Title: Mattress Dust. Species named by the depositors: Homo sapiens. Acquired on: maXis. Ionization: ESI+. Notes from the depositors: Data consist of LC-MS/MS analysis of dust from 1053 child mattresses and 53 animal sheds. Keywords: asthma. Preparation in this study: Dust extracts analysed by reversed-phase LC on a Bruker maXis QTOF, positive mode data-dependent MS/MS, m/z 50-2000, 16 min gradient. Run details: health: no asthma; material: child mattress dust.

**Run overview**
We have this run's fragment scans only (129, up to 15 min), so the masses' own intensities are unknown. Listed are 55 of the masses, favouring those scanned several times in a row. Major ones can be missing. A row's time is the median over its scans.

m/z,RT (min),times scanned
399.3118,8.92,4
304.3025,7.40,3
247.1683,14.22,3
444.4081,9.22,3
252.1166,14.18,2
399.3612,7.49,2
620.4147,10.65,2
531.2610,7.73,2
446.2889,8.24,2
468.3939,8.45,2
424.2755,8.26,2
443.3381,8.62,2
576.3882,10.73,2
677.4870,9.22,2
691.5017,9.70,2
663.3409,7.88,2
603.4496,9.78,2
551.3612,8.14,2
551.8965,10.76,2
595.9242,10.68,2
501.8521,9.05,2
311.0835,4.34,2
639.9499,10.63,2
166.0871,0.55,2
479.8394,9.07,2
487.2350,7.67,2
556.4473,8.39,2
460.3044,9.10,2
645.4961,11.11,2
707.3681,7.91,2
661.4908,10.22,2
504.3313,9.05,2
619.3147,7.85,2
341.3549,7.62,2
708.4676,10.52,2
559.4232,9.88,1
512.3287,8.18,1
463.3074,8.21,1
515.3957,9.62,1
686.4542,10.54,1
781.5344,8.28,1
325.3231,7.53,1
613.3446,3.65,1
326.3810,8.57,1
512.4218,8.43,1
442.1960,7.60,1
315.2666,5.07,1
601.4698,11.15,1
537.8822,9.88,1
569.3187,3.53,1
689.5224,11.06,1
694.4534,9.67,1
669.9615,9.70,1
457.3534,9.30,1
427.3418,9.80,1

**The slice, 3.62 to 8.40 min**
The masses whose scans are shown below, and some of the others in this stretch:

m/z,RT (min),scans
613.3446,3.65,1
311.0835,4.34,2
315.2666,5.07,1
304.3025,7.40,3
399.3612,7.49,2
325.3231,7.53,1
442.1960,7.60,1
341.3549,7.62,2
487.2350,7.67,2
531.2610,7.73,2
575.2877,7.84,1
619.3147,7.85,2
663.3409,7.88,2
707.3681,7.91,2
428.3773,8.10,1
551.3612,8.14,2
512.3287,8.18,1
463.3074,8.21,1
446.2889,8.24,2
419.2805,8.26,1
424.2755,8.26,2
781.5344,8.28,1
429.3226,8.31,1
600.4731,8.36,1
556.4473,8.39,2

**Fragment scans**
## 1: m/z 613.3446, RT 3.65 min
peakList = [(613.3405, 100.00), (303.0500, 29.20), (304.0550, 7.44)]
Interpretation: Ion formula C26H54NaO14+; adduct and structure open. This ion alone may not settle the call.

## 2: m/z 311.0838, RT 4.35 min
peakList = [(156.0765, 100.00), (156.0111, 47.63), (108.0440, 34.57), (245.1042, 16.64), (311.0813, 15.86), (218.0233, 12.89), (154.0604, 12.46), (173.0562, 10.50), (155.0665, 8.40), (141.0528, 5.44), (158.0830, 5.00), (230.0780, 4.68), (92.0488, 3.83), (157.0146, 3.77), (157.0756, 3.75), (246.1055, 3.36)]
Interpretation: Likely Sulfadimethoxine, COc1cc(NS(=O)(=O)c2ccc(N)cc2)nc(OC)n1 (C12H14N4O4S, [M+H]+).
Possible structures for C12H14N4O4S [M+H]+ (probability): Sulfadimethoxine, COc1cc(NS(=O)(=O)c2ccc(N)cc2)nc(OC)n1 0.79 | sulphamoprine, COc1cc(OC)nc(NS(=O)(=O)c2ccc(N)cc2)n1 0.09 | Sulfadoxine, COc1ncnc(NS(=O)(=O)c2ccc(N)cc2)c1OC 0.05 | other 0.07
Peak assignments: 108.0440 C6H6NO+ | 154.0604 C6H8N3O2+ from *Nc1cc(OC)nc(OC)n1 | 156.0111 C6H6NO2S+ from *S(=O)(=O)c1ccc(N)cc1 | 156.0765 C6H10N3O2+ from *Nc1cc(OC)nc(OC)n1 | 173.0562 C6H9N2O4+ | 218.0233 C6H8N3O4S+ from *S(=O)(=O)Nc1cc(OC)nc(OC)n1 | 245.1042 C12H13N4O2+ (loss of H2O2S) | 311.0813 precursor

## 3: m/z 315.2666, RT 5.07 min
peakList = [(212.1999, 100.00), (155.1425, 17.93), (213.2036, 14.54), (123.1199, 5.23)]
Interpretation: Tentatively 2-[3-(decanoylamino)propyl-dimethylazaniumyl]acetate, CCCCCCCCCC(=O)NCCC[N+](C)(C)CC(=O)[O-] (C17H34N2O3, [M+H]+).
Possible structures for C17H34N2O3 [M+H]+ (probability): 2-[3-(decanoylamino)propyl-dimethylazaniumyl]acetate, CCCCCCCCCC(=O)NCCC[N+](C)(C)CC(=O)[O-] 0.54 | other 0.46
Peak assignments: 155.1425 C10H19O+ | 212.1999 C13H26NO+

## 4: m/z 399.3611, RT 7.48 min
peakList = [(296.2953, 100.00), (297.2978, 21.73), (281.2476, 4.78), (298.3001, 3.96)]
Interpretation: Likely pendecamaine, CCCCCCCCCCCCCCCC(=O)NCCC[N+](C)(C)CC(=O)[O-] or a close isomer (C23H46N2O3, [M+H]+).
Peak assignments: 281.2476 C18H33O2+ | 296.2953 C19H38NO+

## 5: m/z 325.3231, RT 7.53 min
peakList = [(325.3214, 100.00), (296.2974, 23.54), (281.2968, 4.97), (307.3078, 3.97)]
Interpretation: Likely formula C20H40N2O ([M+H]+, ion C20H41N2O+).
Possible structures for C20H40N2O [M+H]+ (probability): 2-(2-pentadecyl-4,5-dihydroimidazol-1-yl)ethanol, CCCCCCCCCCCCCCCC1=NCCN1CCO 0.44 | other 0.56
Peak assignments: 281.2968 C18H37N2+ (loss of C2H4O) | 296.2974 C19H38NO+ (loss of CH3N) | 307.3078 C20H39N2+ (loss of H2O) | 325.3214 precursor

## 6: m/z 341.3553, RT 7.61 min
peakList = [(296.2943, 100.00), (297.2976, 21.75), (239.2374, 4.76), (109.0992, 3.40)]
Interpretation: Likely N-[3-(dimethylamino)propyl]hexadecanamide, CCCCCCCCCCCCCCCC(=O)NCCCN(C)C or a close isomer (C21H44N2O, [M+H]+).
Peak assignments: 239.2374 C16H31O+ | 296.2943 C19H38NO+ (loss of C2H7N)

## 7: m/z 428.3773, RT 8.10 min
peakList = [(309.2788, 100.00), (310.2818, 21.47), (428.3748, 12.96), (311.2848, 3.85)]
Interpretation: [M]+ of C25H50NO4; a weak lead is CCCCCCCCC=CCCCCCCCC(=O)OCC[N+](C)(CCO)CCO or something close to it.
Peak assignments: 309.2788 C20H37O2+ | 428.3748 precursor

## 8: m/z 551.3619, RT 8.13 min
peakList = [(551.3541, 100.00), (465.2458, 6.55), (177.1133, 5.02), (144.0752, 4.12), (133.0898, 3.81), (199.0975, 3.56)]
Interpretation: Ion formula probably C31H51O8+. This scan alone may not settle the call.
Peak assignments: 199.0975 C10H15O4+ | 465.2458 C25H37O8+ (loss of C6H14) | 551.3541 precursor

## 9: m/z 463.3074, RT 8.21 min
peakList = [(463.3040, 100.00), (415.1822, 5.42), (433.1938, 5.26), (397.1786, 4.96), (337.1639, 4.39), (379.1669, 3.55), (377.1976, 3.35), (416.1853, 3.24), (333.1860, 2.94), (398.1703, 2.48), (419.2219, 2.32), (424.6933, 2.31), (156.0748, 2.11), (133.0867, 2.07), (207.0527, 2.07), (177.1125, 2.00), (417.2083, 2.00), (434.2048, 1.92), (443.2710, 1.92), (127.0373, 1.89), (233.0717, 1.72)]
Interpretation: Ion formula probably C25H44NaO6+. This ion alone may not settle the call.

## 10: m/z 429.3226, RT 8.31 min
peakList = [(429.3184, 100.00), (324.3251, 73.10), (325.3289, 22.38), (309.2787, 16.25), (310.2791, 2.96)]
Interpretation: Ion formula probably C24H45O6+. Possibly formed in the source.

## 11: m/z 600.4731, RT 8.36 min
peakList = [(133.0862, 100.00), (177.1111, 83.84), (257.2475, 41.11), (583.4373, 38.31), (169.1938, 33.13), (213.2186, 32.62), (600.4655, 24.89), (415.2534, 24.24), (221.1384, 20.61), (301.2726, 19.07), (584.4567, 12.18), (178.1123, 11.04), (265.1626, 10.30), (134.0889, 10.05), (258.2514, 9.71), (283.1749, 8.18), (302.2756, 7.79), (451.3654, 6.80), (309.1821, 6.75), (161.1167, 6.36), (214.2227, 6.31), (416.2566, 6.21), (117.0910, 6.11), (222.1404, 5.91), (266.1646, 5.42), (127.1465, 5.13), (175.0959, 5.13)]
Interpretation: [M+NH4]+ of C30H62O10; a weak lead is Polidocanol, CCCCCCCCCCCCOCCOCCOCCOCCOCCOCCOCCOCCOCCO or something close to it.
Peak assignments: 117.0910 C6H13O2+ | 127.1465 C9H19+ | 133.0862 C6H13O3+ | 161.1167 C8H17O3+ | 169.1938 C12H25+ | 175.0959 C8H15O4+ | 213.2186 C14H29O+ | 221.1384 C10H21O5+ | 257.2475 C16H33O2+ | 265.1626 C12H25O6+ | 283.1749 C12H27O7+ | 301.2726 C18H37O3+ | 415.2534 C18H39O10+ | 451.3654 C24H51O7+ | 583.4373 C30H63O10+ (loss of NH3) | 600.4655 precursor

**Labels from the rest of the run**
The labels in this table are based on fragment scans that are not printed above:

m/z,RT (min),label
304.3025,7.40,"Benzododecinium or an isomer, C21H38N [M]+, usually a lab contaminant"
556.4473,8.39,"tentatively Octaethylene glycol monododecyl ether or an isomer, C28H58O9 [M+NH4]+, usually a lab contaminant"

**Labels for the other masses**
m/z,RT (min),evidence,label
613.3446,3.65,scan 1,probably C26H54NaO14+
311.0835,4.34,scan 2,"likely Sulfadimethoxine, C12H14N4O4S [M+H]+, often an added standard"
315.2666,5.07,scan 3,"tentatively 2-[3-(decanoylamino)propyl-dimethylazaniumyl]acetate, C17H34N2O3 [M+H]+, usually a lab contaminant"
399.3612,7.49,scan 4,"likely pendecamaine or an isomer, C23H46N2O3 [M+H]+, usually a lab contaminant"
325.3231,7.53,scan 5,probably C20H40N2O [M+H]+
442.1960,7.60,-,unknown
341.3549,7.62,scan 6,"likely N-[3-(dimethylamino)propyl]hexadecanamide or an isomer, C21H44N2O [M+H]+, usually a lab contaminant"
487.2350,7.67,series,"probably an ethoxylated polymer, one of a series 44.026 Da apart in neutral mass"
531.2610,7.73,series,"probably an ethoxylated polymer, one of a series 44.026 Da apart in neutral mass"
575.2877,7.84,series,"probably an ethoxylated polymer, one of a series 44.026 Da apart in neutral mass"
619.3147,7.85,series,"probably an ethoxylated polymer, one of a series 44.026 Da apart in neutral mass"
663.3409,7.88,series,"probably an ethoxylated polymer, one of a series 44.026 Da apart in neutral mass"
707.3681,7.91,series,"probably an ethoxylated polymer, one of a series 44.026 Da apart in neutral mass"
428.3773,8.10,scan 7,"tentatively CCCCCCCCC=CCCCCCCCC(=O)OCC[N+](C)(CCO)CCO or an isomer, C25H50NO4 [M]+, usually a lab contaminant"
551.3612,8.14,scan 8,tentatively C31H51O8+
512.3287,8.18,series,"probably an ethoxylated polymer, one of a series 44.026 Da apart in neutral mass"
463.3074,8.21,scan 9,tentatively C25H44NaO6+
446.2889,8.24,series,"probably an ethoxylated polymer, one of a series 44.026 Da apart in neutral mass"
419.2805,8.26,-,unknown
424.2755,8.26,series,"probably an ethoxylated polymer, one of a series 44.026 Da apart in neutral mass"
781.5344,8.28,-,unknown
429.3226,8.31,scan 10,tentatively C24H45O6+
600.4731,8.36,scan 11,"tentatively Polidocanol or an isomer, C30H62O10 [M+NH4]+, usually a lab contaminant"